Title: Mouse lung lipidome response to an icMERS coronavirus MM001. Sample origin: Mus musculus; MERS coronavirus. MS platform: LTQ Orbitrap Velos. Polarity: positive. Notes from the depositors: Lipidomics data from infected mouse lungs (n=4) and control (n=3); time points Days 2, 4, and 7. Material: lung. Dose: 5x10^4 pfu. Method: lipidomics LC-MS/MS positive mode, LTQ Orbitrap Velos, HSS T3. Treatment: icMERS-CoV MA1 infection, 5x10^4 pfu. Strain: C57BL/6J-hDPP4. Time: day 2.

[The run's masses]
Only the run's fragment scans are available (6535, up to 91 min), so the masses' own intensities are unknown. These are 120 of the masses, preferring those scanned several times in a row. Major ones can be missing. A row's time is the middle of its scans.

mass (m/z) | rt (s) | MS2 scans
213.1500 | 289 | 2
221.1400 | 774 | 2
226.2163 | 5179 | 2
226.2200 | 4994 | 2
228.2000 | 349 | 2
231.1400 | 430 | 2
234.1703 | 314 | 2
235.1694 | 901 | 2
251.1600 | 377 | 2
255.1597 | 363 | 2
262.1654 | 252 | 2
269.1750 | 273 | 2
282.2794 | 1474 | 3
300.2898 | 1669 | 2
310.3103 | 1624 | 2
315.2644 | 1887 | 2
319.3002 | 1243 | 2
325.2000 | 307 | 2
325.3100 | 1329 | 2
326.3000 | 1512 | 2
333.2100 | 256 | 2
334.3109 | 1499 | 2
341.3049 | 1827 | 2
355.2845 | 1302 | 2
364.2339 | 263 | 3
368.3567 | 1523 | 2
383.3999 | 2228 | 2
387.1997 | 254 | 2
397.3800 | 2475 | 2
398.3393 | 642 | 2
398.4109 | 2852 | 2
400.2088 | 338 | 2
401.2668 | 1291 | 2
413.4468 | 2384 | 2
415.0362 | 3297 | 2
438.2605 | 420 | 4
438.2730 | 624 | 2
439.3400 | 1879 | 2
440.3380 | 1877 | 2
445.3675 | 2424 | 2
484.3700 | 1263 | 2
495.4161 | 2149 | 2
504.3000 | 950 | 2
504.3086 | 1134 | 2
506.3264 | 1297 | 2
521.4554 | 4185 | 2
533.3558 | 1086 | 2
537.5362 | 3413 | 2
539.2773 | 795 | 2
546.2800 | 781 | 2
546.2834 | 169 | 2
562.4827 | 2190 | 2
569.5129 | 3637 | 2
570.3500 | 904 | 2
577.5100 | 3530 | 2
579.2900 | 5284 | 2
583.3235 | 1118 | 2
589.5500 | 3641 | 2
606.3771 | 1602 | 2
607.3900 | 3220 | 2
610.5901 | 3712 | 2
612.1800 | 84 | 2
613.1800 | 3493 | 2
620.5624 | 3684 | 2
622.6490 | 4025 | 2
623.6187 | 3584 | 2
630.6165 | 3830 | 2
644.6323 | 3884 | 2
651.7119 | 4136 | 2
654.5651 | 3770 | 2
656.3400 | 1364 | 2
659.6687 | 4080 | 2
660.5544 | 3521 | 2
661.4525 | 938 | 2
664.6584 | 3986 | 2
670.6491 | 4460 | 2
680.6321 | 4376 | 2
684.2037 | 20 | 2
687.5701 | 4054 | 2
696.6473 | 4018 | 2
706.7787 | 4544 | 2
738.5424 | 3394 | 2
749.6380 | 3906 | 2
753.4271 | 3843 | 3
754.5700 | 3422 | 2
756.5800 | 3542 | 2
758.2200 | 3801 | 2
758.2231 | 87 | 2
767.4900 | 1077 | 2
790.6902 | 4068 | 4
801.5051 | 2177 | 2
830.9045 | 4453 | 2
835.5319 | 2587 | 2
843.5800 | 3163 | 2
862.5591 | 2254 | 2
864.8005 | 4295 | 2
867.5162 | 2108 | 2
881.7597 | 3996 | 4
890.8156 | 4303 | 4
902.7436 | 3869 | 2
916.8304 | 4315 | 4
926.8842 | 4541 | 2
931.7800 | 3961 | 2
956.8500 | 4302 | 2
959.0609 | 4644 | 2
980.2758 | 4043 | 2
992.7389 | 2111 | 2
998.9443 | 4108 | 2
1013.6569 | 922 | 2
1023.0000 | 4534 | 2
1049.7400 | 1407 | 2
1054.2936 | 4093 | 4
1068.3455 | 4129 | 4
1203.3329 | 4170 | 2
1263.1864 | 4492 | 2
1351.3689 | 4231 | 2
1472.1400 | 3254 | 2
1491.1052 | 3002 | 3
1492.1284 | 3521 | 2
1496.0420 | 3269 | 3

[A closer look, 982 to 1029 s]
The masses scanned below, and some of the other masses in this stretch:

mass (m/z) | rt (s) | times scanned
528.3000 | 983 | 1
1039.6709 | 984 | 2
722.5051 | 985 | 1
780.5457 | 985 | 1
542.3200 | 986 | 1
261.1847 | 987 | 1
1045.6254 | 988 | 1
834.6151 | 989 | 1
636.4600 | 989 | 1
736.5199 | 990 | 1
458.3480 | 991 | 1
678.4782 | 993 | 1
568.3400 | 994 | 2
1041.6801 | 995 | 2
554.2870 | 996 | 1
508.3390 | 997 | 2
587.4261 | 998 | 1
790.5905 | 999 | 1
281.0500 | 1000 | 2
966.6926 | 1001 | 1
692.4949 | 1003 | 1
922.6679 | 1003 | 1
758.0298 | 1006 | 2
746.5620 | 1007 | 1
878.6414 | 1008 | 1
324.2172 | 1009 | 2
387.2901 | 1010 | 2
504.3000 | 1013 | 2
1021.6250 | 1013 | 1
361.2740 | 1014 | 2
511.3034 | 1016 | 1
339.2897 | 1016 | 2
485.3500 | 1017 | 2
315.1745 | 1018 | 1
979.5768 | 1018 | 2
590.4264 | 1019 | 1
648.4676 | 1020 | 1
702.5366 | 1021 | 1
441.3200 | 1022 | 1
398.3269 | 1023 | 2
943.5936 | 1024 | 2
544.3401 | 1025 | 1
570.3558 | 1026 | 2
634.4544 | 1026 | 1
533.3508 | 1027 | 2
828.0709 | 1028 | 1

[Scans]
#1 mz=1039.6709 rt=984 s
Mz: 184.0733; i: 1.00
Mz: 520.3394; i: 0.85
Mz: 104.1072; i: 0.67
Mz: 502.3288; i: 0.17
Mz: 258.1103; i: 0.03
Ion formula probably C52H101N2O14P2+. Confidence 0.84. Likely class: Glycerophospholipids.
Annotated peaks:
- 104.1072 C5H14NO+
- 184.0733 C5H15NO4P+

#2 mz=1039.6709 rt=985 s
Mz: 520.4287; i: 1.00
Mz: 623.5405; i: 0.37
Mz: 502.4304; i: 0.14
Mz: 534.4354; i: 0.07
Ion formula probably C52H101N2O14P2+. A better scan would help confirm this. Much of the strong signal is not assigned to this ion.

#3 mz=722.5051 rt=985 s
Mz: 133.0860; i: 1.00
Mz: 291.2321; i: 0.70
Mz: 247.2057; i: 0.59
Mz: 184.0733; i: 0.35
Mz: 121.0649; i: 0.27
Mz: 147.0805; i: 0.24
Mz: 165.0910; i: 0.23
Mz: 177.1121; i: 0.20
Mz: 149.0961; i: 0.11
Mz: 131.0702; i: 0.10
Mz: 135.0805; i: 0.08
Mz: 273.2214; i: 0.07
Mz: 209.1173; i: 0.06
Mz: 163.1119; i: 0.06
Best formula C37H68O12 as [M+NH4]+; not identified further.
Annotated peaks:
- 121.0649 C8H9O+
- 131.0702 C6H11O3+
- 133.0860 C6H13O3+
- 135.0805 C9H11O+
- 147.0805 C10H11O+
- 149.0961 C10H13O+
- 163.1119 C11H15O+
- 165.0910 C10H13O2+
- 177.1121 C8H17O4+
- 209.1173 C12H17O3+
- 247.2057 C17H27O+
- 273.2214 C19H29O+
- 291.2321 C19H31O2+

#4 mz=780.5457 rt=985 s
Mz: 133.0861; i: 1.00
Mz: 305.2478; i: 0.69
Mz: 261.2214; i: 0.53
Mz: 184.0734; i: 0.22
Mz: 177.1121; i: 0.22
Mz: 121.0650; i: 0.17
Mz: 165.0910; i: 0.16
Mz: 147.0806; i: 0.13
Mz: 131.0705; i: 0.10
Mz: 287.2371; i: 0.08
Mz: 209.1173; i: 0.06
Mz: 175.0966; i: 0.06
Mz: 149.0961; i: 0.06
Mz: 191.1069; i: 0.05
Likely formula C40H74O13 ([M+NH4]+, ion C40H78NO13+). Confidence 0.92.
Annotated peaks:
- 121.0650 C8H9O+
- 131.0705 C6H11O3+
- 133.0861 C6H13O3+
- 147.0806 C10H11O+
- 149.0961 C10H13O+
- 165.0910 C10H13O2+
- 175.0966 C8H15O4+
- 177.1121 C8H17O4+
- 191.1069 C12H15O2+
- 209.1173 C12H17O3+
- 261.2214 C18H29O+
- 287.2371 C20H31O+
- 305.2478 C20H33O2+
Ranked candidates for C40H74O13 [M+NH4]+:
- 0.21 CCCCCCCCCCc1ccc(OCCOCCOCCOCCOCCOCCOCCOCCOCCOCCOCCOCCO)cc1 (in silico)
- 0.03 CCCCCCCCCc1cc(C)ccc1OCCOCCOCCOCCOCCOCCOCCOCCOCCOCCOCCOCCO
- 0.76 other

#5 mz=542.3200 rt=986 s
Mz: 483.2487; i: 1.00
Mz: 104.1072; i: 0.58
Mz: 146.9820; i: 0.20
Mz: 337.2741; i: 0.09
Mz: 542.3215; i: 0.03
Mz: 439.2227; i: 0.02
Likely formula C26H50NO7P ([M+Na]+, ion C26H50NNaO7P+). Confidence 0.98.
Annotated peaks:
- 104.1072 C5H14NO+
- 146.9820 C2H5NaO4P+
- 483.2487 C23H41NaO7P+ (loss of C3H9N)
- 542.3215 C26H50NNaO7P+ precursor

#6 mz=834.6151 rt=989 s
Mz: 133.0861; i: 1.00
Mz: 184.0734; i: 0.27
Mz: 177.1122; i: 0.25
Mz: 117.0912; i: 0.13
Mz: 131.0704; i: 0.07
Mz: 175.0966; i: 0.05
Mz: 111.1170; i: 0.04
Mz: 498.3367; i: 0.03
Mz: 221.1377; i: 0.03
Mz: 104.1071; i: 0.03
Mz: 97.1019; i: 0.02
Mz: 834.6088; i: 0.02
Likely formula C41H84O15 ([M+NH4]+, ion C41H88NO15+). Confidence 0.75.
Annotated peaks:
- 111.1170 C8H15+
- 117.0912 C6H13O2+
- 131.0704 C6H11O3+
- 133.0861 C6H13O3+
- 175.0966 C8H15O4+
- 177.1122 C8H17O4+
- 834.6088 C41H88NO15+ precursor

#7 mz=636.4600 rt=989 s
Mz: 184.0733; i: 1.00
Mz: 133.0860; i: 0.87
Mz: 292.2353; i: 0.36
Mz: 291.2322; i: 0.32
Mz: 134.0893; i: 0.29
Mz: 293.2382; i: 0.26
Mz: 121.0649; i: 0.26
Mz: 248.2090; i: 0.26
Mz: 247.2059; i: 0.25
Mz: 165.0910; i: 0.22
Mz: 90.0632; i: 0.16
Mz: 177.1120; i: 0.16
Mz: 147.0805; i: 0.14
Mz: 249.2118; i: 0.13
Fragments are those of a phosphatidylcholine. Mass fits PC 25:0, C33H66NO8P, as [M+H]+.
Annotated peaks:
- 121.0649 C8H9O+
- 147.0805 C10H11O+
- 165.0910 C10H13O2+
- 184.0733 C5H15NO4P+
- 247.2059 C17H27O+
- 291.2322 C19H31O2+

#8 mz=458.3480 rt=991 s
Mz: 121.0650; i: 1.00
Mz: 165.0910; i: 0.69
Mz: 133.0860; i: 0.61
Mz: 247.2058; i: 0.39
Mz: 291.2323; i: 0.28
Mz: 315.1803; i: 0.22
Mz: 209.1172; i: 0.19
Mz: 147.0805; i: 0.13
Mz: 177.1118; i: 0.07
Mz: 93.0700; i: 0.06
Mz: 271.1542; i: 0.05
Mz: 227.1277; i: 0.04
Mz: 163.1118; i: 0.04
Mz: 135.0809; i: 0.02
Tentatively CCCCCCC(C)(C)c1ccc(OCCOCCOCCOCCOCCO)cc1 or a related isomer (C25H44O6, [M+NH4]+). Confidence 0.52.
Annotated peaks:
- 93.0700 C7H9+
- 121.0650 C8H9O+
- 147.0805 C10H11O+
- 165.0910 C10H13O2+
- 209.1172 C12H17O3+
- 247.2058 C17H27O+
- 271.1542 C14H23O5+
- 315.1803 C16H27O6+
Ranked candidates for C25H44O6 [M+NH4]+:
- 0.26 CCCCCCC(C)(C)c1ccc(OCCOCCOCCOCCOCCO)cc1
- 0.11 CCCCCCCCCc1ccc(OCCOCCOCCOCCOCCO)cc1
- 0.04 CCCCCC(C)(CC)c1ccc(OCCOCCOCCOCCOCCO)cc1
- 0.04 CCC(C)CCC(CC)c1ccc(OCCOCCOCCOCCOCCO)cc1
- 0.55 other

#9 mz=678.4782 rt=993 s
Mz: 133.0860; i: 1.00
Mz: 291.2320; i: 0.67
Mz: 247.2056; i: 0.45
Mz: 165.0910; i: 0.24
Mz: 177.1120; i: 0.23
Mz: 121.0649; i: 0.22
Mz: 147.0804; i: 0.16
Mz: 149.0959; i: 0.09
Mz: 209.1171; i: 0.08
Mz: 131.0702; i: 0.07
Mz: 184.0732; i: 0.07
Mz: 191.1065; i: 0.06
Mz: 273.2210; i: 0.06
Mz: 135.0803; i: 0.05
Tentatively CCCCCCCCCc1ccc(OCCOCCOCCOCCOCCOCCOCCOCCOCCOCCO)cc1 or a related isomer (C35H64O11, [M+NH4]+). Confidence 0.53. Likely class: Phenol ethers.
Annotated peaks:
- 121.0649 C8H9O+
- 131.0702 C6H11O3+
- 133.0860 C6H13O3+
- 135.0803 C9H11O+
- 147.0804 C10H11O+
- 149.0959 C10H13O+
- 165.0910 C10H13O2+
- 177.1120 C8H17O4+
- 191.1065 C12H15O2+
- 209.1171 C12H17O3+
- 247.2056 C17H27O+
- 273.2210 C19H29O+
- 291.2320 C19H31O2+
Ranked candidates for C35H64O11 [M+NH4]+:
- 0.18 CCCCCCCCCc1ccc(OCCOCCOCCOCCOCCOCCOCCOCCOCCOCCO)cc1
- 0.06 CC(C)CC(C)CC(C)c1ccc(OCCOCCOCCOCCOCCOCCOCCOCCOCCOCCO)cc1
- 0.06 CCC(C)CCC(CC)c1ccc(OCCOCCOCCOCCOCCOCCOCCOCCOCCOCCO)cc1
- 0.04 CCCCCCC(C)(C)c1ccc(OCCOCCOCCOCCOCCOCCOCCOCCOCCOCCO)cc1
- 0.03 CC(C)CCCCCCc1ccc(OCCOCCOCCOCCOCCOCCOCCOCCOCCOCCO)cc1
- 0.63 other

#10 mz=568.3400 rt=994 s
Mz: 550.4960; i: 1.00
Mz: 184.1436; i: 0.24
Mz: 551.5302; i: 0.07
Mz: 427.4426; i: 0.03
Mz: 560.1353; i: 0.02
Ion formula C30H51NO7P+; adduct and structure open. A better scan would help confirm this.

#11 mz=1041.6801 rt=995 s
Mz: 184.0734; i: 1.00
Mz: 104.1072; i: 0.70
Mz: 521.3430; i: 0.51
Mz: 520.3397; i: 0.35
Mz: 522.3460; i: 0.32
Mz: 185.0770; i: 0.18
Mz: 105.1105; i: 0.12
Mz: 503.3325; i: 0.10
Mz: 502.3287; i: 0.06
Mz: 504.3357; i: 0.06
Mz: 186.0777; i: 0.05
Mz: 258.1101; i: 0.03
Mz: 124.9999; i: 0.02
Ion formula probably C52H101N2O14P2+. What was isolated is the M+2 isotope of that ion. Confidence 0.64.

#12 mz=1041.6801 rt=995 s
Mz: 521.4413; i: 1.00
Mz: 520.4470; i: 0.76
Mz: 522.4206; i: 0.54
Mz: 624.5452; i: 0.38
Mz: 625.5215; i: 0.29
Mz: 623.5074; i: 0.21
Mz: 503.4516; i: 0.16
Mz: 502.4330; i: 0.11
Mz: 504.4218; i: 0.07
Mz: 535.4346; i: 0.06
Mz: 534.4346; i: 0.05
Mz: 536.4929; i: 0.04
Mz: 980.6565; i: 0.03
Ion formula probably C52H101N2O14P2+. What was isolated is the M+2 isotope of that ion.

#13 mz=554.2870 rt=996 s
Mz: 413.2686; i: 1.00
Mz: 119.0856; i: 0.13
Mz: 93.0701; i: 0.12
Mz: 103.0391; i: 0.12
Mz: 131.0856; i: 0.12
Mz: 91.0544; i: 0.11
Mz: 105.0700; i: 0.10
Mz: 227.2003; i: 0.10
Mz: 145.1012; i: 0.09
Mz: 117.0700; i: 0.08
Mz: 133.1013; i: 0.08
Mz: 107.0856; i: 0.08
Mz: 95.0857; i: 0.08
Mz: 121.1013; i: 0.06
Level 3: related to LPE 22:6, with +CO (+27.9949 Da). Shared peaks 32, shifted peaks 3. Likely C28H44NO8P, observed as [M+H]+. The formula is firmer than the structure.
Annotated peaks:
- 91.0544 C7H7+
- 93.0701 C7H9+
- 95.0857 C7H11+
- 105.0700 C8H9+
- 107.0856 C8H11+
- 117.0700 C9H9+
- 119.0856 C9H11+
- 121.1013 C9H13+
- 131.0856 C10H11+
- 133.1013 C10H13+
- 145.1012 C11H13+
- 413.2686 C26H37O4+

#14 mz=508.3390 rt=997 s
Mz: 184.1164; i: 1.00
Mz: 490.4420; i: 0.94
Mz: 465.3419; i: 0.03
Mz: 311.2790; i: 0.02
Ion formula C25H51NO7P+; adduct and structure open. A better scan would help confirm this.

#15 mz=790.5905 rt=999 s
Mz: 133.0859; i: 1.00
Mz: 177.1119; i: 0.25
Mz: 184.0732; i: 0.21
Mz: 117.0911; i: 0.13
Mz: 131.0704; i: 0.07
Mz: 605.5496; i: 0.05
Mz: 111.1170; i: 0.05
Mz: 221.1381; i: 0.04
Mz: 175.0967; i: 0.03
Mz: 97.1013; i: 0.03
Likely formula C39H80O14 ([M+NH4]+, ion C39H84NO14+). Confidence 0.81. Likely class: Organooxygen compounds.
Annotated peaks:
- 111.1170 C8H15+
- 117.0911 C6H13O2+
- 131.0704 C6H11O3+
- 133.0859 C6H13O3+
- 177.1119 C8H17O4+
Ranked candidates for C39H80O14 [M+NH4]+:
- 0.15 CCCCCCCCCCCCCOCCOCCOCCOCCOCCOCCOCCOCCOCCOCCOCCOCCOCCO
- 0.11 CC(C)CCCCCCCCCCOCCOCCOCCOCCOCCOCCOCCOCCOCCOCCOCCOCCOCCO
- 0.74 other

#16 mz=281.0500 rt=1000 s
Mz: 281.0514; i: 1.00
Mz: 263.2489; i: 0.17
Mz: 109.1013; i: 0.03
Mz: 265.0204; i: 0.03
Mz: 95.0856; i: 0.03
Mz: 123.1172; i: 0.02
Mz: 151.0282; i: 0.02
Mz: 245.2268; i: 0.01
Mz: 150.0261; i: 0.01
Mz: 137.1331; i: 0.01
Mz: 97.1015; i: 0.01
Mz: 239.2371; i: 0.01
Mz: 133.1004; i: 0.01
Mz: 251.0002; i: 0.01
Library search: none. No formula scored well. Fragments with one fitting formula: 95.0856 C7H11+.

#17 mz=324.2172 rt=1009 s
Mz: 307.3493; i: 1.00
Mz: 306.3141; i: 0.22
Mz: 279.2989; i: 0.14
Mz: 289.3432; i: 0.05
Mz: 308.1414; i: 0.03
Ion formula probably C18H30NO4+. Much of the strong signal is not assigned to this ion.

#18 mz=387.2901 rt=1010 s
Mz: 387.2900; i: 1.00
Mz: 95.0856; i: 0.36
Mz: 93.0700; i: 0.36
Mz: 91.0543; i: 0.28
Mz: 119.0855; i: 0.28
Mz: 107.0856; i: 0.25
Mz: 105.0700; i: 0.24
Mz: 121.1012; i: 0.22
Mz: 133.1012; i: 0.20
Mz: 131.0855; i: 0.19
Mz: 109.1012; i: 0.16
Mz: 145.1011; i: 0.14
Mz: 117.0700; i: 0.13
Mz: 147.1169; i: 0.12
Ion formula C25H39O3+; adduct and structure open. Confidence 0.99.
Annotated peaks:
- 91.0543 C7H7+
- 93.0700 C7H9+
- 95.0856 C7H11+
- 105.0700 C8H9+
- 107.0856 C8H11+
- 109.1012 C8H13+
- 117.0700 C9H9+
- 119.0855 C9H11+
- 121.1012 C9H13+
- 131.0855 C10H11+
- 133.1012 C10H13+
- 145.1011 C11H13+
- 147.1169 C11H15+
- 387.2900 C25H39O3+ precursor

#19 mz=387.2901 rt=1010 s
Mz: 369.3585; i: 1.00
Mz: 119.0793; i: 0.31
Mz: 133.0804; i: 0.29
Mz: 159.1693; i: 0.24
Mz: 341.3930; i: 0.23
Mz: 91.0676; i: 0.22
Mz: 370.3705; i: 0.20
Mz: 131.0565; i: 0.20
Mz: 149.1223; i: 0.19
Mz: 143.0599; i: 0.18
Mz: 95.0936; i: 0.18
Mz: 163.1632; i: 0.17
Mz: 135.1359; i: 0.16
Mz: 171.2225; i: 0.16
Ion formula C25H39O3+; adduct and structure open. A better scan would help confirm this. Much of the strong signal is not assigned to this ion.

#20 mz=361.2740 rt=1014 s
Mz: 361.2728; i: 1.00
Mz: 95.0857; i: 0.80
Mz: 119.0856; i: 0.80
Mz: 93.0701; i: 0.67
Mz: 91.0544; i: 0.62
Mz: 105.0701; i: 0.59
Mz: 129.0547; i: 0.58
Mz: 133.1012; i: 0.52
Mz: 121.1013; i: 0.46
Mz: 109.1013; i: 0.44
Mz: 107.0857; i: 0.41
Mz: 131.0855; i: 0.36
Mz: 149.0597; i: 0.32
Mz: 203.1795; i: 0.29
Ion formula C23H37O3+; adduct and structure open. Confidence 1.00.
Annotated peaks:
- 91.0544 C7H7+
- 93.0701 C7H9+
- 95.0857 C7H11+
- 105.0701 C8H9+
- 107.0857 C8H11+
- 109.1013 C8H13+
- 119.0856 C9H11+
- 121.1013 C9H13+
- 129.0547 C6H9O3+
- 131.0855 C10H11+
- 133.1012 C10H13+
- 149.0597 C9H9O2+
- 203.1795 C15H23+
- 361.2728 C23H37O3+ precursor

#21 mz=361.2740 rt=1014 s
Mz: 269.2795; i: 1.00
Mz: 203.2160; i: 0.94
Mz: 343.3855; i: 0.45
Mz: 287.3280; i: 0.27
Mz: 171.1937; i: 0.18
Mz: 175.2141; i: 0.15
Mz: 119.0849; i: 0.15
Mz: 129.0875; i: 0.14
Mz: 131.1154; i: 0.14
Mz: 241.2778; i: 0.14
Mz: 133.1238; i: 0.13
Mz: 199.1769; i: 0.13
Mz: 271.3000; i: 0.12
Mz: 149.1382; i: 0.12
Ion formula probably C23H37O3+. Much of the strong signal is not assigned to this ion.

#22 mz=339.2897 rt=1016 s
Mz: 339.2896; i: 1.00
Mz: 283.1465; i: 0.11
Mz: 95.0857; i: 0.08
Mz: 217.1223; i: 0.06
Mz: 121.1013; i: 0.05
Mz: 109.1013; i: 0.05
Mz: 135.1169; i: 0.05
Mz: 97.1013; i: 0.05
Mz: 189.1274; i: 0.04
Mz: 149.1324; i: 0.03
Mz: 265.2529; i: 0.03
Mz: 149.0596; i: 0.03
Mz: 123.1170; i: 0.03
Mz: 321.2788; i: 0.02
Ion formula probably C21H39O3+. Confidence 0.78.
Annotated peaks:
- 95.0857 C7H11+
- 97.1013 C7H13+
- 109.1013 C8H13+
- 121.1013 C9H13+
- 123.1170 C9H15+
- 135.1169 C10H15+
- 149.1324 C11H17+
- 265.2529 C18H33O+ (loss of C3H6O2)
- 321.2788 C21H37O2+ (loss of H2O)
- 339.2896 C21H39O3+ precursor

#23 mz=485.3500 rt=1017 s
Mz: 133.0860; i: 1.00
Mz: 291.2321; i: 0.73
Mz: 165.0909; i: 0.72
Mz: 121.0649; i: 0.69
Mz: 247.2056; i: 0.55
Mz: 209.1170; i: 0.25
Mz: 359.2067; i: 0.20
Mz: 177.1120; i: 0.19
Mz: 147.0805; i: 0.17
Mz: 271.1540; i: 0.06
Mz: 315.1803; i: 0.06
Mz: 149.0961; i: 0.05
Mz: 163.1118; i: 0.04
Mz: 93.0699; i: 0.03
Likely formula C27H48O7 ([M+H]+, ion C27H49O7+). Confidence 0.98. Likely class: Phenol ethers.
Annotated peaks:
- 121.0649 C8H9O+
- 147.0805 C10H11O+
- 149.0961 C10H13O+
- 165.0909 C10H13O2+
- 209.1170 C12H17O3+
- 247.2056 C17H27O+
- 271.1540 C14H23O5+
- 291.2321 C19H31O2+
- 315.1803 C16H27O6+
- 359.2067 C18H31O7+
Ranked candidates for C27H48O7 [M+H]+:
- 0.44 CCCCCCCCCc1ccc(OCCOCCOCCOCCOCCOCCO)cc1
- 0.11 CCCCCCC(C)(C)c1ccc(OCCOCCOCCOCCOCCOCCO)cc1
- 0.09 CCCCCCCCCc1ccccc1OCCOCCOCCOCCOCCOCCO
- 0.05 CCC(C)CCC(CC)c1ccc(OCCOCCOCCOCCOCCOCCO)cc1
- 0.31 other

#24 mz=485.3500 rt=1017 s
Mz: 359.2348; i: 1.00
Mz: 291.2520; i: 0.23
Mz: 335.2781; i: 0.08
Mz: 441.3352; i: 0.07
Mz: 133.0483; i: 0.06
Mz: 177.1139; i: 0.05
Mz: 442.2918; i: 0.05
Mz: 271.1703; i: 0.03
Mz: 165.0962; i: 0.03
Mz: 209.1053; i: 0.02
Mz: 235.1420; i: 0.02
Ion formula C27H49O7+; adduct and structure open. A better scan would help confirm this. Much of the strong signal is not assigned to this ion.

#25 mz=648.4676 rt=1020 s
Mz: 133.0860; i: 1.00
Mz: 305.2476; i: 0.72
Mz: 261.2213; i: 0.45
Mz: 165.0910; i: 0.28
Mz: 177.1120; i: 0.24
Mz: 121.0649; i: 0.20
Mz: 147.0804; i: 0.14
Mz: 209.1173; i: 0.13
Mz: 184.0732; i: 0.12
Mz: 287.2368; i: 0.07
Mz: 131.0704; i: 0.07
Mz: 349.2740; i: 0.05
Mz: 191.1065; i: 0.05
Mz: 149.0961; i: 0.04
Likely formula C34H62O10 ([M+NH4]+, ion C34H66NO10+). Confidence 0.96.
Annotated peaks:
- 121.0649 C8H9O+
- 131.0704 C6H11O3+
- 147.0804 C10H11O+
- 149.0961 C10H13O+
- 165.0910 C10H13O2+
- 191.1065 C12H15O2+
- 209.1173 C12H17O3+
- 261.2213 C18H29O+
- 287.2368 C20H31O+
- 305.2476 C20H33O2+
- 349.2740 C22H37O3+
Ranked candidates for C34H62O10 [M+NH4]+:
- 0.15 CCCCCCCCCCc1ccc(OCCOCCOCCOCCOCCOCCOCCOCCOCCO)cc1 (in silico)
- 0.85 other

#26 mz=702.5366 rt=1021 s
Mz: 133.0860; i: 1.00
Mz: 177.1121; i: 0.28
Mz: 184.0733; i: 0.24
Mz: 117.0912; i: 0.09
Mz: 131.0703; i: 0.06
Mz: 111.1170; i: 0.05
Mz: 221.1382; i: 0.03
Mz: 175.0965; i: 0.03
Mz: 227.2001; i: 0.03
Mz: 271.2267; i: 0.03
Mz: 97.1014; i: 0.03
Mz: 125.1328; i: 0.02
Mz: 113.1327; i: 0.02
Likely formula C35H72O12 ([M+NH4]+, ion C35H76NO12+). Confidence 0.97. Likely class: Organooxygen compounds.
Annotated peaks:
- 111.1170 C8H15+
- 117.0912 C6H13O2+
- 131.0703 C6H11O3+
- 133.0860 C6H13O3+
- 177.1121 C8H17O4+
Ranked candidates for C35H72O12 [M+NH4]+:
- 0.13 CCCCCCCCCCCCCOCCOCCOCCOCCOCCOCCOCCOCCOCCOCCOCCO
- 0.11 CC(C)CCCCCCCCCCOCCOCCOCCOCCOCCOCCOCCOCCOCCOCCOCCO
- 0.76 other

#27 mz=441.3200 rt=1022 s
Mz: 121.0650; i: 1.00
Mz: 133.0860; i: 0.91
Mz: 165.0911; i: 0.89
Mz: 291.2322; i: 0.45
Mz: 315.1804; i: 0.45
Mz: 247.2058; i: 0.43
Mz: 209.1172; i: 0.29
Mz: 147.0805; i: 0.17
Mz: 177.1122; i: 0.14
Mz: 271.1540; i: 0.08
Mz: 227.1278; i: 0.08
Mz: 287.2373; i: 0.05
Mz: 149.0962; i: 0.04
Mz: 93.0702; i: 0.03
Tentatively CCCCCCCCCc1ccc(OCCOCCOCCOCCOCCO)cc1 or a related isomer (C25H44O6, [M+H]+). Confidence 0.52. Likely class: Phenol ethers.
Annotated peaks:
- 121.0650 C8H9O+
- 147.0805 C10H11O+
- 149.0962 C10H13O+
- 165.0911 C10H13O2+
- 209.1172 C12H17O3+
- 227.1278 C12H19O4+
- 247.2058 C17H27O+
- 271.1540 C14H23O5+
- 291.2322 C19H31O2+
- 315.1804 C16H27O6+
Ranked candidates for C25H44O6 [M+H]+:
- 0.21 CCCCCCCCCc1ccc(OCCOCCOCCOCCOCCO)cc1
- 0.09 CCCCCCC(C)(C)c1ccc(OCCOCCOCCOCCOCCO)cc1
- 0.04 CCC(C)CCC(CC)c1ccc(OCCOCCOCCOCCOCCO)cc1
- 0.66 other

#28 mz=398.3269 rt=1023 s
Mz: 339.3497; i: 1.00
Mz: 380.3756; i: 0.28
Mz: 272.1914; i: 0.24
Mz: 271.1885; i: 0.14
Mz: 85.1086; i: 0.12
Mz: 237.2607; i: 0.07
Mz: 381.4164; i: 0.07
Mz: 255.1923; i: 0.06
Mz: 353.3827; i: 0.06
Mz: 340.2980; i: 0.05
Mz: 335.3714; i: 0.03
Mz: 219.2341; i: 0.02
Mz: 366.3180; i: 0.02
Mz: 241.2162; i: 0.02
Ion formula C23H44NO4+; adduct and structure open. A better scan would help confirm this.

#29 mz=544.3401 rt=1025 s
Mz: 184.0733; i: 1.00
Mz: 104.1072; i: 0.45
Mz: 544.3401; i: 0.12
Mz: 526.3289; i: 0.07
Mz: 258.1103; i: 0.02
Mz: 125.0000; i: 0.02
[M+H]+ of LPC 20:4, C28H50NO7P (rule-based lipid annotation).
Annotated peaks:
- 104.1072 C5H14NO+
- 184.0733 C5H15NO4P+
- 526.3289 C28H49NO6P+ (loss of H2O)
- 544.3401 C28H51NO7P+ precursor

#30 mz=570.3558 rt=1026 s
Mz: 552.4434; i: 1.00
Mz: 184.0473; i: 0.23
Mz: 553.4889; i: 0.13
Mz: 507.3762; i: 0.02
Ion formula C30H53NO7P+; adduct and structure open. A better scan would help confirm this. Much of the strong signal is not assigned to this ion.

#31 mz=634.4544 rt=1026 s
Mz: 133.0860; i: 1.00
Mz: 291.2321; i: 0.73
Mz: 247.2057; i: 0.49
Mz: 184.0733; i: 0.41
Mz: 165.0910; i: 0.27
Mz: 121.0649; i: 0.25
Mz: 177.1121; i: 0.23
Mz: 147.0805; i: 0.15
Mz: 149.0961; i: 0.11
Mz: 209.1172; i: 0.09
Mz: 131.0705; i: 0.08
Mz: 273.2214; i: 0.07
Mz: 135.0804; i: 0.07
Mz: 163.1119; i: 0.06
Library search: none. Formula candidates: C33H64NO10+ 0.13.

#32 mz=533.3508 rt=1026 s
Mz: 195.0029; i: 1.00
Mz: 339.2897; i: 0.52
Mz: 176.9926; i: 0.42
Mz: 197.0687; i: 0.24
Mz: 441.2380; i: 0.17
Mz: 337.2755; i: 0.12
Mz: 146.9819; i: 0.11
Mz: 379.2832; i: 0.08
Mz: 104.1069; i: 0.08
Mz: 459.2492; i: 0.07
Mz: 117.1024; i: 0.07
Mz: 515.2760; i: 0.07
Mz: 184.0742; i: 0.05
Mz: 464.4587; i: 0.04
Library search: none. No formula scored well. Fragments with one fitting formula: 117.1024 C5H13N2O+, 104.1069 C5H14NO+.

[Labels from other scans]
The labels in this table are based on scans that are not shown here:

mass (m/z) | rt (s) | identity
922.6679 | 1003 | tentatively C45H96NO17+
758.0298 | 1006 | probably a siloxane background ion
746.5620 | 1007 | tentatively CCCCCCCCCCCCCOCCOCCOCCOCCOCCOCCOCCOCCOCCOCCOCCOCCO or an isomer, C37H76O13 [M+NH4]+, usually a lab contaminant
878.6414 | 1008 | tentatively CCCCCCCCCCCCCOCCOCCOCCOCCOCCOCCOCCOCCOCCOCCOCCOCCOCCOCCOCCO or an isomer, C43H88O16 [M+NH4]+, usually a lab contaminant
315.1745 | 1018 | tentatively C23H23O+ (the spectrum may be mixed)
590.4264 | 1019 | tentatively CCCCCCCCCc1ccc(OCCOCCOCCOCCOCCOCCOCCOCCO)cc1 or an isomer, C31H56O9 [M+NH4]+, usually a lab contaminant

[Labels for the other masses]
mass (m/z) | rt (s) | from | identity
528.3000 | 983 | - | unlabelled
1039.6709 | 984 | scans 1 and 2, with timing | probably [2M+H]+ of the molecule that gives 542.3200 (C26H50NO7P)
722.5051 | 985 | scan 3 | probably C37H68O12 [M+NH4]+
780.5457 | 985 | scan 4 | probably C40H74O13 [M+NH4]+
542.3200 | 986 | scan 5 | probably C26H50NO7P [M+Na]+
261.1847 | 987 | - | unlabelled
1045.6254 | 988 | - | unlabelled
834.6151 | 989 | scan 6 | probably C41H84O15 [M+NH4]+
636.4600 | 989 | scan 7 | PC 25:0, C33H66NO8P [M+H]+
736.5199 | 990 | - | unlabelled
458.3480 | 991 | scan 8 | tentatively CCCCCCC(C)(C)c1ccc(OCCOCCOCCOCCOCCO)cc1 or an isomer, C25H44O6 [M+NH4]+, usually a lab contaminant
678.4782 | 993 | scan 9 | tentatively CCCCCCCCCc1ccc(OCCOCCOCCOCCOCCOCCOCCOCCOCCOCCO)cc1 or an isomer, C35H64O11 [M+NH4]+, usually a lab contaminant
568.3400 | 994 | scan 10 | probably C30H51NO7P+
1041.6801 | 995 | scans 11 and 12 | perhaps an isotope peak of C52H101N2O14P2+
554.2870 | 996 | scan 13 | probably C28H44NO8P [M+H]+
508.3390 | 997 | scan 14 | probably C25H51NO7P+
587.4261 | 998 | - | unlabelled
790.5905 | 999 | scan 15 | probably C39H80O14 [M+NH4]+
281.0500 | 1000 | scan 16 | unlabelled
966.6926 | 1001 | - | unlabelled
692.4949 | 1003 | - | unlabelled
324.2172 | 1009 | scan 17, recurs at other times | tentatively C18H30NO4+ (the spectrum may be mixed) (perhaps background, or a peak's tail)
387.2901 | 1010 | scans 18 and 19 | C25H39O3+
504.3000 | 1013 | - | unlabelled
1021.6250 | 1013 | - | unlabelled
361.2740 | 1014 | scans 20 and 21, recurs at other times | C23H37O3+ (perhaps background, or a peak's tail)
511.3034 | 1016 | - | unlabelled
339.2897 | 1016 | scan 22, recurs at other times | tentatively C21H39O3+ (perhaps background, or a peak's tail)
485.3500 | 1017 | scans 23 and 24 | probably C27H48O7 [M+H]+, in a PEG-type series, so probably a contaminant
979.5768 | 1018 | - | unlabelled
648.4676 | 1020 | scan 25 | probably C34H62O10 [M+NH4]+
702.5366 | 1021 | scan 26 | probably C35H72O12 [M+NH4]+
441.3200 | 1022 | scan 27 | tentatively CCCCCCCCCc1ccc(OCCOCCOCCOCCOCCO)cc1 or an isomer, C25H44O6 [M+H]+, usually a lab contaminant
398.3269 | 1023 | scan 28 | probably C23H44NO4+
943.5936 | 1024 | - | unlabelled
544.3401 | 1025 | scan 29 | LPC 20:4, C28H50NO7P [M+H]+
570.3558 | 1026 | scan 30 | probably C30H53NO7P+ (the spectrum may be mixed)
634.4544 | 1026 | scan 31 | unlabelled
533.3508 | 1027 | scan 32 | unlabelled
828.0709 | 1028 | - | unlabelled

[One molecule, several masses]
- At 986 s, 2 masses probably come from one molecule, C26H50NO7P: 542.3200 [M+Na]+ and 1039.6709 [2M+H]+.